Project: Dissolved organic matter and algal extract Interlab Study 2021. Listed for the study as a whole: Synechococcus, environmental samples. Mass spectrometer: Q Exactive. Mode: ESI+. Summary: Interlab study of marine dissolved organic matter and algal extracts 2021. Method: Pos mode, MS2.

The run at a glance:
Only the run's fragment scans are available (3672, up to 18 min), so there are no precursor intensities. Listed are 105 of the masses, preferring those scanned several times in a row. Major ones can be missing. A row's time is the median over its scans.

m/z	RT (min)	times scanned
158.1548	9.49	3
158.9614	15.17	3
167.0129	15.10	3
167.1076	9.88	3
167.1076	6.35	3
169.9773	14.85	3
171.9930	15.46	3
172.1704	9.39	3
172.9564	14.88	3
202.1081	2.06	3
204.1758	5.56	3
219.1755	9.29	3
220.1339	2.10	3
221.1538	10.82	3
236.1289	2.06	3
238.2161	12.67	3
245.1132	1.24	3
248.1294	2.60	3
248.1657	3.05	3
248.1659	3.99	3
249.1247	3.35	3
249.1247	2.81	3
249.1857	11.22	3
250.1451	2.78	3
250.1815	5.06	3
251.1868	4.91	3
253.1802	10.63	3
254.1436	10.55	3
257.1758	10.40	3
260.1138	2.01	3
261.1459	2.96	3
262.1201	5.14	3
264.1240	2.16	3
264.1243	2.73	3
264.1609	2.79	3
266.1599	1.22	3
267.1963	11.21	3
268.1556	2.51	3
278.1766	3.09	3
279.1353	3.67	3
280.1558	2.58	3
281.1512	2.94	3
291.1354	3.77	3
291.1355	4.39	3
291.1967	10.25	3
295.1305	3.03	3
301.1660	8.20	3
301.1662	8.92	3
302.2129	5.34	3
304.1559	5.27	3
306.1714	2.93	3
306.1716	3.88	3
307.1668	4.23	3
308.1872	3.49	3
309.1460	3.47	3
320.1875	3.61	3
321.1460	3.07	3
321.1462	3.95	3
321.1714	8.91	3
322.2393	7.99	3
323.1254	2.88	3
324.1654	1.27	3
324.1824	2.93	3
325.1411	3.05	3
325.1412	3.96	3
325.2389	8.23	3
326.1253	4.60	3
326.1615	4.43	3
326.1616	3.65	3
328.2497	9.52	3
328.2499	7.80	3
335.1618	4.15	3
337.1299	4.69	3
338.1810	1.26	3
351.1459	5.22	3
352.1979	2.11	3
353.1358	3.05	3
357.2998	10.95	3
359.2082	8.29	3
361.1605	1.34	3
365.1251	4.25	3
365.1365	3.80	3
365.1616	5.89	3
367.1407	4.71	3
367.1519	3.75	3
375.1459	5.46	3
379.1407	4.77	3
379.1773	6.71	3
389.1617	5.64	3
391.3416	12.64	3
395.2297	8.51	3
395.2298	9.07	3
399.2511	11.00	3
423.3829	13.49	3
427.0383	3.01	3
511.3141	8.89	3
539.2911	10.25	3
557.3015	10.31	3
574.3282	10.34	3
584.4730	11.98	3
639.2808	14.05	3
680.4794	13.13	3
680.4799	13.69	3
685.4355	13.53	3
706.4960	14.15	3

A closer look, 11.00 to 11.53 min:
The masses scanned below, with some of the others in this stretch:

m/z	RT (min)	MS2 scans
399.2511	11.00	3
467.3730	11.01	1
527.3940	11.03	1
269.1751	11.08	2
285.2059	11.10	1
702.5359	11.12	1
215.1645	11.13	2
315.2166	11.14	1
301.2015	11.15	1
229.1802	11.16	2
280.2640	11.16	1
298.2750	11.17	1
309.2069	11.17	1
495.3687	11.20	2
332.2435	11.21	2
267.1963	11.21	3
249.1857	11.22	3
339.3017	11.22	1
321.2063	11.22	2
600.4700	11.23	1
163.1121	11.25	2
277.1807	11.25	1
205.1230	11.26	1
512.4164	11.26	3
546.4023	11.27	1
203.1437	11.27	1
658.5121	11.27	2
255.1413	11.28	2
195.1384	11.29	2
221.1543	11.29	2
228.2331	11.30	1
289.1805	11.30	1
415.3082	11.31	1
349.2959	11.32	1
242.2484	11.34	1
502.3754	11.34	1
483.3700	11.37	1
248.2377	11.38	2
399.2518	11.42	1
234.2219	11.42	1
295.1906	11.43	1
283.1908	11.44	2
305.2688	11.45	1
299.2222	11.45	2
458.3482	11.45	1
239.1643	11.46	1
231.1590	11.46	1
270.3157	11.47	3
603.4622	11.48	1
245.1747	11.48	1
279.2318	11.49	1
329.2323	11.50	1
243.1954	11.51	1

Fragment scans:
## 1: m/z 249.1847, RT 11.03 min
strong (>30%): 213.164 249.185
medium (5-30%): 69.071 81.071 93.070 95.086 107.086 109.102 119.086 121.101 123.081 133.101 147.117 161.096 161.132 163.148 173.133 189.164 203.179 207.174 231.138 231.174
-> Ion formula C16H25O2+; adduct and structure open.
Fragment ions: 249.185 C16H25O2+ (precursor); 203.179 C15H23+; 189.164 C14H21+; 173.133 C13H17+; 161.132 C12H17+; 119.086 C9H11+; 109.102 C8H13+; 107.086 C8H11+; 95.086 C7H11+; 93.070 C7H9+; 81.071 C6H9+; 69.071 C5H9+

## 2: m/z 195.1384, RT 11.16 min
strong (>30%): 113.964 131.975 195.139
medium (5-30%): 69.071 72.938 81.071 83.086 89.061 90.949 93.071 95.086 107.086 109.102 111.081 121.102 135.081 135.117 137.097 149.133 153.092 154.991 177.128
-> C12H19O2+; most likely C12H18O2 as [M+H]+. No structure assigned.
Fragment ions: 195.139 C12H19O2+ (precursor); 177.128 C12H17O+; 153.092 C9H13O2+; 149.133 C11H17+; 137.097 C9H13O+; 135.117 C10H15+; 111.081 C7H11O+; 109.102 C8H13+; 107.086 C8H11+; 95.086 C7H11+; 93.071 C7H9+; 83.086 C6H11+; 81.071 C6H9+; 69.071 C5H9+

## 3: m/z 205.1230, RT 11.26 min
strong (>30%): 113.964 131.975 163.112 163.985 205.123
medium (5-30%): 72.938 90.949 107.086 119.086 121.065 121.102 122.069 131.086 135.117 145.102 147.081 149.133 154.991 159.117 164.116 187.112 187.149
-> Ion formula C13H17O2+; adduct and structure open.

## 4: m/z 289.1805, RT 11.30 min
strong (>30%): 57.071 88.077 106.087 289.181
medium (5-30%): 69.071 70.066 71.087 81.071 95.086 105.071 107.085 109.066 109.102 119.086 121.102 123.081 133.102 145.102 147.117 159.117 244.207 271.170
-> Mass differences fit H2O to 271.170. Small ions: 159.117 C12H15+, 145.102 C11H13+, 119.086 C9H11+, 109.102 C8H13+, 109.066 C7H9O+, 107.085 C8H11+, 105.071 C8H9+, 95.086 C7H11+, 88.077 C4H10NO+, 81.071 C6H9+, 71.087 C5H11+, 70.066 C4H8N+, 69.071 C5H9+, 57.071 C4H9+. Possible markers: 70.066 (proline immonium). Formula: undetermined. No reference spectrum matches.

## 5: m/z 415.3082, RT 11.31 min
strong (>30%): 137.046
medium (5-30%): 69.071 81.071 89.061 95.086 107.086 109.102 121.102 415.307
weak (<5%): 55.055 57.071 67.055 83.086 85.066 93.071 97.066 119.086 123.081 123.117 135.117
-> Small ions: 109.102 C8H13+, 107.086 C8H11+, 95.086 C7H11+, 89.061 C4H9O2+, 81.071 C6H9+, 69.071 C5H9+. Formula: undetermined. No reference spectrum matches.

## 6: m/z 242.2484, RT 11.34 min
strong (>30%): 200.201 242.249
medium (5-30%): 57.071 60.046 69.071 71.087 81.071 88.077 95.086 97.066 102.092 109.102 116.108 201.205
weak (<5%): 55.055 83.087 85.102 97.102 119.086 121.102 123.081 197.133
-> C15H32NO+; most likely C15H31NO as [M+H]+. No structure assigned. This scan alone may not settle the call.
Fragment ions: 242.249 C15H32NO+ (precursor); 200.201 C12H26NO+; 116.108 C6H14NO+; 109.102 C8H13+; 102.092 C5H12NO+; 97.102 C7H13+; 97.066 C6H9O+; 95.086 C7H11+; 88.077 C4H10NO+; 85.102 C6H13+; 83.087 C6H11+; 81.071 C6H9+; 71.087 C5H11+; 69.071 C5H9+; 60.046 C2H6NO+; 57.071 C4H9+; 55.055 C4H7+

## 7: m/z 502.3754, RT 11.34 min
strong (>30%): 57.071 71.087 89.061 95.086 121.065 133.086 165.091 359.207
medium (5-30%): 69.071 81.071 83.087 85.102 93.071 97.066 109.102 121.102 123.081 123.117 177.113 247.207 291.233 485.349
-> Tentatively CCCCCCCCCc1ccc(OCCOCCOCCOCCOCCOCCO)cc1 or a related isomer (C27H48O7, [M+NH4]+). This scan alone may not settle the call.
Possible structures for C27H48O7 [M+NH4]+ (probability): 0.15 CCCCCCCCCc1ccc(OCCOCCOCCOCCOCCOCCO)cc1; 0.05 CCCCCCC(C)(C)c1ccc(OCCOCCOCCOCCOCCOCCO)cc1; 0.03 CCCCCCCCCc1ccccc1OCCOCCOCCOCCOCCOCCO; 0.77 not listed
Fragment ions: 485.349 C27H49O7+; 359.207 C18H31O7+; 247.207 C17H27O+; 165.091 C10H13O2+; 123.117 C9H15+; 121.065 C8H9O+; 109.102 C8H13+; 97.066 C6H9O+; 95.086 C7H11+; 93.071 C7H9+; 85.102 C6H13+; 83.087 C6H11+; 81.071 C6H9+; 71.087 C5H11+; 69.071 C5H9+; 57.071 C4H9+

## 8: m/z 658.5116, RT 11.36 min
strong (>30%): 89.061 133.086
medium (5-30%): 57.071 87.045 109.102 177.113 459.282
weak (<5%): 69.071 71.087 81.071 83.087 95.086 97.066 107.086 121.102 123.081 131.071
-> C33H72NO11+; most likely C33H68O11 as [M+NH4]+. No structure assigned. Class: Organooxygen compounds.
Possible structures for C33H68O11 [M+NH4]+ (probability): 0.22 C13-Alcohol-10-ethoxylate, CCCCCCCCCCCCCOCCOCCOCCOCCOCCOCCOCCOCCOCCOCCO; 0.20 CCCCCCCCCCCC(C)OCCOCCOCCOCCOCCOCCOCCOCCOCCOCCO; 0.05 CC(C)CCCCCCCCCCOCCOCCOCCOCCOCCOCCOCCOCCOCCOCCO; 0.53 not listed
Fragment ions: 459.282 C20H43O11+; 177.113 C8H17O4+; 109.102 C8H13+; 107.086 C8H11+; 95.086 C7H11+; 89.061 C4H9O2+; 87.045 C4H7O2+; 81.071 C6H9+; 71.087 C5H11+; 69.071 C5H9+; 57.071 C4H9+

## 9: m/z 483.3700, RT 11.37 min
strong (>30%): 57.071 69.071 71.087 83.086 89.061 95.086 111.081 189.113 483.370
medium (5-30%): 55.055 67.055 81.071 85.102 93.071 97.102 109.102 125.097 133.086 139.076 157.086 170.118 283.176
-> Best ion formula, uncertain: C28H51O6+.
Fragment ions: 483.370 C28H51O6+ (precursor); 189.113 C9H17O4+; 157.086 C8H13O3+; 139.076 C8H11O2+; 125.097 C8H13O+; 111.081 C7H11O+; 109.102 C8H13+; 97.102 C7H13+; 95.086 C7H11+; 93.071 C7H9+; 85.102 C6H13+; 83.086 C6H11+; 81.071 C6H9+; 71.087 C5H11+; 69.071 C5H9+; 67.055 C5H7+; 57.071 C4H9+; 55.055 C4H7+

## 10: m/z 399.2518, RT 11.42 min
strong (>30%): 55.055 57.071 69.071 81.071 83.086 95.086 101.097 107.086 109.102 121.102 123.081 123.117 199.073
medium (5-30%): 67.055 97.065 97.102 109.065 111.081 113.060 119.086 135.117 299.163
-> [M+H]+ of C18H39O7P; best candidate, uncertain: Tri(butoxyethyl)phosphate, CCCCOCCOP(=O)(OCCOCCCC)OCCOCCCC.
Possible structures for C18H39O7P [M+H]+ (probability): 0.66 Tri(butoxyethyl)phosphate, CCCCOCCOP(=O)(OCCOCCCC)OCCOCCCC; 0.03 tris[2-(2-methylpropoxy)ethyl] phosphate, CC(C)COCCOP(=O)(OCCOCC(C)C)OCCOCC(C)C; 0.03 tris(2-butan-2-yloxyethyl) phosphate, CCC(C)OCCOP(=O)(OCCOC(C)CC)OCCOC(C)CC; 0.28 not listed
Fragment ions: 299.163 C12H28O6P+; 199.073 C6H16O5P+; 135.117 C10H15+; 123.117 C9H15+; 119.086 C9H11+; 113.060 C6H9O2+; 111.081 C7H11O+; 109.102 C8H13+; 109.065 C7H9O+; 107.086 C8H11+; 101.097 C6H13O+; 97.102 C7H13+; 97.065 C6H9O+; 95.086 C7H11+; 83.086 C6H11+; 81.071 C6H9+; 69.071 C5H9+; 67.055 C5H7+; 57.071 C4H9+; 55.055 C4H7+

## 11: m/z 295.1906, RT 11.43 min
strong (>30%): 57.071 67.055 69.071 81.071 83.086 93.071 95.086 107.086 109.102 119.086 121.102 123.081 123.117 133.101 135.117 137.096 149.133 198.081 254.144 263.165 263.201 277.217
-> C17H27O4+; most likely C17H26O4 as [M+H]+. No structure assigned.
Fragment ions: 263.165 C16H23O3+; 149.133 C11H17+; 137.096 C9H13O+; 135.117 C10H15+; 123.117 C9H15+; 119.086 C9H11+; 109.102 C8H13+; 107.086 C8H11+; 95.086 C7H11+; 93.071 C7H9+; 83.086 C6H11+; 81.071 C6H9+; 69.071 C5H9+; 67.055 C5H7+; 57.071 C4H9+

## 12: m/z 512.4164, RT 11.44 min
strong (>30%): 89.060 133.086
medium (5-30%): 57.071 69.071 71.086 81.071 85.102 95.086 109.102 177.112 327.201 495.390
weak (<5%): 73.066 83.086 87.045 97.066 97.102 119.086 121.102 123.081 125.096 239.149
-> Tentatively Dodecylheptaglycol, CCCCCCCCCCCCOCCOCCOCCOCCOCCOCCOCCO or a related isomer (C26H54O8, [M+NH4]+). Class: Organooxygen compounds.
Fragment ions: 495.390 C26H55O8+; 177.112 C8H17O4+; 109.102 C8H13+; 97.102 C7H13+; 95.086 C7H11+; 89.060 C4H9O2+; 85.102 C6H13+; 83.086 C6H11+; 81.071 C6H9+; 73.066 C4H9O+; 71.086 C5H11+; 69.071 C5H9+; 57.071 C4H9+

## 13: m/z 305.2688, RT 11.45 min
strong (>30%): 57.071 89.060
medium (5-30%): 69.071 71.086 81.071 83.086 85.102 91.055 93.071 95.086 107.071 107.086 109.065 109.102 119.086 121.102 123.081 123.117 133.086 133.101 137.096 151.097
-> Tentatively 2-[2-(2-undecoxyethoxy)ethoxy]ethanol, CCCCCCCCCCCOCCOCCOCCO or a related isomer (C17H36O4, [M+H]+). Class: Organooxygen compounds.
Fragment ions: 151.097 C6H15O4+; 137.096 C9H13O+; 123.117 C9H15+; 119.086 C9H11+; 109.102 C8H13+; 109.065 C7H9O+; 107.086 C8H11+; 107.071 C4H11O3+; 95.086 C7H11+; 93.071 C7H9+; 91.055 C7H7+; 85.102 C6H13+; 83.086 C6H11+; 81.071 C6H9+; 71.086 C5H11+; 69.071 C5H9+; 57.071 C4H9+

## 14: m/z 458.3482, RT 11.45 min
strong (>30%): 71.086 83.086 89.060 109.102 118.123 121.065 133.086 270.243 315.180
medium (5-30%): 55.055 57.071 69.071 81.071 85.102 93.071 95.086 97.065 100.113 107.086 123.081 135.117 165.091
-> Best ion formula, uncertain: C25H48NO6+.
Fragment ions: 315.180 C16H27O6+; 270.243 C16H32NO2+; 165.091 C10H13O2+; 135.117 C10H15+; 121.065 C8H9O+; 109.102 C8H13+; 107.086 C8H11+; 97.065 C6H9O+; 95.086 C7H11+; 93.071 C7H9+; 85.102 C6H13+; 83.086 C6H11+; 81.071 C6H9+; 71.086 C5H11+; 69.071 C5H9+; 57.071 C4H9+; 55.055 C4H7+

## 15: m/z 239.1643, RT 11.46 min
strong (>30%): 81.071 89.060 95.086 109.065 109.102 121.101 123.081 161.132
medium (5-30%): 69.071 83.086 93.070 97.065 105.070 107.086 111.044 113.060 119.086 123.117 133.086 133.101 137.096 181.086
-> C14H23O3+; most likely C14H22O3 as [M+H]+. No structure assigned.
Fragment ions: 181.086 C10H13O3+; 137.096 C9H13O+; 123.117 C9H15+; 119.086 C9H11+; 113.060 C6H9O2+; 111.044 C6H7O2+; 109.102 C8H13+; 109.065 C7H9O+; 107.086 C8H11+; 105.070 C8H9+; 97.065 C6H9O+; 95.086 C7H11+; 93.070 C7H9+; 83.086 C6H11+; 81.071 C6H9+; 69.071 C5H9+

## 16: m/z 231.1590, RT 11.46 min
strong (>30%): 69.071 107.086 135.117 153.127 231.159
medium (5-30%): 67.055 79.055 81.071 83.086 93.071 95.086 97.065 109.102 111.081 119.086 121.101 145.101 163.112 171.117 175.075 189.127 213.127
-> Tentatively 11-methoxy-11-oxoundecanoic acid, COC(=O)CCCCCCCCCC(=O)O or a related isomer (C12H22O4, [M+H]+).
Possible structures for C12H22O4 [M+H]+ (probability): 0.11 11-methoxy-11-oxoundecanoic acid, COC(=O)CCCCCCCCCC(=O)O; 0.11 Dodecanedioic acid, O=C(O)CCCCCCCCCCC(=O)O; 0.78 not listed
Fragment ions: 231.159 C12H23O4+ (precursor); 153.127 C10H17O+; 145.101 C11H13+; 135.117 C10H15+; 119.086 C9H11+; 111.081 C7H11O+; 109.102 C8H13+; 107.086 C8H11+; 97.065 C6H9O+; 95.086 C7H11+; 93.071 C7H9+; 83.086 C6H11+; 81.071 C6H9+; 79.055 C6H7+; 69.071 C5H9+; 67.055 C5H7+

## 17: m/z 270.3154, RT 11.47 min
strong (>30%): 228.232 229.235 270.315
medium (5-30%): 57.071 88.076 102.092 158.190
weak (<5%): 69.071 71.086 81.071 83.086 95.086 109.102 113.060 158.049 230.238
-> Best ion formula, uncertain: C18H40N+. This scan alone may not settle the call. Much of the strong signal is not assigned to this ion.

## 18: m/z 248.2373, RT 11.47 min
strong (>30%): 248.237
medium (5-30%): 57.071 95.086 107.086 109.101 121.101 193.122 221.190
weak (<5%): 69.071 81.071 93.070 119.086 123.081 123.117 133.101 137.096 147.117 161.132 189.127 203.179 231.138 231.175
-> Mass differences fit C2H7N to 203.179. Small ions: 123.117 C9H15+, 119.086 C9H11+, 109.101 C8H13+, 107.086 C8H11+, 95.086 C7H11+, 93.070 C7H9+, 81.071 C6H9+, 69.071 C5H9+, 57.071 C4H9+. Formula: undetermined. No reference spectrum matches.

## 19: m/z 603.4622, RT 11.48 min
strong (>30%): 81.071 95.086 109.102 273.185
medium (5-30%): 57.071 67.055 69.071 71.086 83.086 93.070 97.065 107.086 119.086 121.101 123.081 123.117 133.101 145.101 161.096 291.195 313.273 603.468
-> Ion formula C37H63O6+; adduct and structure open.
Fragment ions: 603.468 C37H63O6+ (precursor); 291.195 C18H27O3+; 145.101 C11H13+; 123.117 C9H15+; 119.086 C9H11+; 109.102 C8H13+; 107.086 C8H11+; 97.065 C6H9O+; 95.086 C7H11+; 93.070 C7H9+; 83.086 C6H11+; 81.071 C6H9+; 71.086 C5H11+; 69.071 C5H9+; 67.055 C5H7+; 57.071 C4H9+

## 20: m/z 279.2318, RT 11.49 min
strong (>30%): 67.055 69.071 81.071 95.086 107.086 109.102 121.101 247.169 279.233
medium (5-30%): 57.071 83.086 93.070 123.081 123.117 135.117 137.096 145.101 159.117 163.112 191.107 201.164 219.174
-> Ion formula C18H31O2+; adduct and structure open.
Fragment ions: 279.233 C18H31O2+ (precursor); 163.112 C11H15O+; 145.101 C11H13+; 137.096 C9H13O+; 135.117 C10H15+; 123.117 C9H15+; 109.102 C8H13+; 107.086 C8H11+; 95.086 C7H11+; 93.070 C7H9+; 83.086 C6H11+; 81.071 C6H9+; 69.071 C5H9+; 67.055 C5H7+; 57.071 C4H9+

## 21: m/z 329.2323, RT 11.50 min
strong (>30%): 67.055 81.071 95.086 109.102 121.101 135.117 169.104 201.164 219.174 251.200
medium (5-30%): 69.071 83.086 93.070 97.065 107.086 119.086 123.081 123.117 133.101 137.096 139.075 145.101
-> C18H33O5+; most likely C18H32O5 as [M+H]+. No structure assigned.
Fragment ions: 145.101 C11H13+; 139.075 C8H11O2+; 137.096 C9H13O+; 135.117 C10H15+; 123.117 C9H15+; 119.086 C9H11+; 109.102 C8H13+; 107.086 C8H11+; 97.065 C6H9O+; 95.086 C7H11+; 93.070 C7H9+; 83.086 C6H11+; 81.071 C6H9+; 69.071 C5H9+; 67.055 C5H7+

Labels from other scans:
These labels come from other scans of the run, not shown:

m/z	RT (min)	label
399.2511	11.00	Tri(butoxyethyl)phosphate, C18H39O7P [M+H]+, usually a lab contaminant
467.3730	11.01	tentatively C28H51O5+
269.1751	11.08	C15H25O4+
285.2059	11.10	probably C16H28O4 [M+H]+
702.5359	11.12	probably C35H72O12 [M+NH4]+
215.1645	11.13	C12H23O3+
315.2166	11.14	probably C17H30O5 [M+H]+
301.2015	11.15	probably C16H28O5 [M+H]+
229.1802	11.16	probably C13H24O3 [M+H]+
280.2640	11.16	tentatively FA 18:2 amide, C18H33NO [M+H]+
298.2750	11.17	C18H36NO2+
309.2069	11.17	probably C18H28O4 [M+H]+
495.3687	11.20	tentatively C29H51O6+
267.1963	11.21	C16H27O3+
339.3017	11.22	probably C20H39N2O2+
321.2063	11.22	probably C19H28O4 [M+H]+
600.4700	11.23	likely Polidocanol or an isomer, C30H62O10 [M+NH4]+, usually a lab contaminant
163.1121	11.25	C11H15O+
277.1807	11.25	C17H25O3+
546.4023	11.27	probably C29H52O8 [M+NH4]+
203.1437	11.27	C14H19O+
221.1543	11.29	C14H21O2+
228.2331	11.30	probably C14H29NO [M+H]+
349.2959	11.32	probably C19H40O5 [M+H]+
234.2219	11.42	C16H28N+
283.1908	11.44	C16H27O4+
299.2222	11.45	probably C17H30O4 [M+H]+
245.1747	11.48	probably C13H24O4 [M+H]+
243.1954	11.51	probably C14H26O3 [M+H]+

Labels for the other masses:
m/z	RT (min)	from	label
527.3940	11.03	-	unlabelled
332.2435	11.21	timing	probably [M+NH4]+ of the molecule that gives 315.2166 (C17H30O5)
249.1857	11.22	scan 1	C16H25O2+
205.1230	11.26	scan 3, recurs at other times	probably C13H17O2+ (perhaps background, or a peak's tail)
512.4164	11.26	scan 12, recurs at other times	tentatively Dodecylheptaglycol or an isomer, C26H54O8 [M+NH4]+, usually a lab contaminant (perhaps background, or a peak's tail)
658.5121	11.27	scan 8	probably C33H68O11 [M+NH4]+
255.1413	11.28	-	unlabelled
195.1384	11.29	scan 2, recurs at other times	probably C12H18O2 [M+H]+ (perhaps background, or a peak's tail)
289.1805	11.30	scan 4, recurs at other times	unlabelled (perhaps background, or a peak's tail)
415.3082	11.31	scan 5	unlabelled
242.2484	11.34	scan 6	probably C15H31NO [M+H]+
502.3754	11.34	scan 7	tentatively CCCCCCCCCc1ccc(OCCOCCOCCOCCOCCOCCO)cc1 or an isomer, C27H48O7 [M+NH4]+, usually a lab contaminant
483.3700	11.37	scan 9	tentatively C28H51O6+
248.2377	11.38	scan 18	unlabelled
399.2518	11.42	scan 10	tentatively Tri(butoxyethyl)phosphate, C18H39O7P [M+H]+, usually a lab contaminant
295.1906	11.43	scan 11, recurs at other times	probably C17H26O4 [M+H]+ (perhaps background, or a peak's tail)
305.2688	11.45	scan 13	tentatively 2-[2-(2-undecoxyethoxy)ethoxy]ethanol or an isomer, C17H36O4 [M+H]+, usually a lab contaminant
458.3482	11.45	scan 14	tentatively C25H48NO6+
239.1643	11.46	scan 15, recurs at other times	probably C14H22O3 [M+H]+ (perhaps background, or a peak's tail)
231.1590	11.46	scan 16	tentatively 11-methoxy-11-oxoundecanoic acid or an isomer, C12H22O4 [M+H]+
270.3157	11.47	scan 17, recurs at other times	tentatively C18H40N+ (the spectrum may be mixed) (perhaps background, or a peak's tail)
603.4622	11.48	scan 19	C37H63O6+
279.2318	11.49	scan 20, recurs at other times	C18H31O2+ (perhaps background, or a peak's tail)
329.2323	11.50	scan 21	probably C18H32O5 [M+H]+

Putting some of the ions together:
- At 11.14 min, 2 masses probably come from one molecule, C17H30O5: 315.2166 [M+H]+ and 332.2435 [M+NH4]+.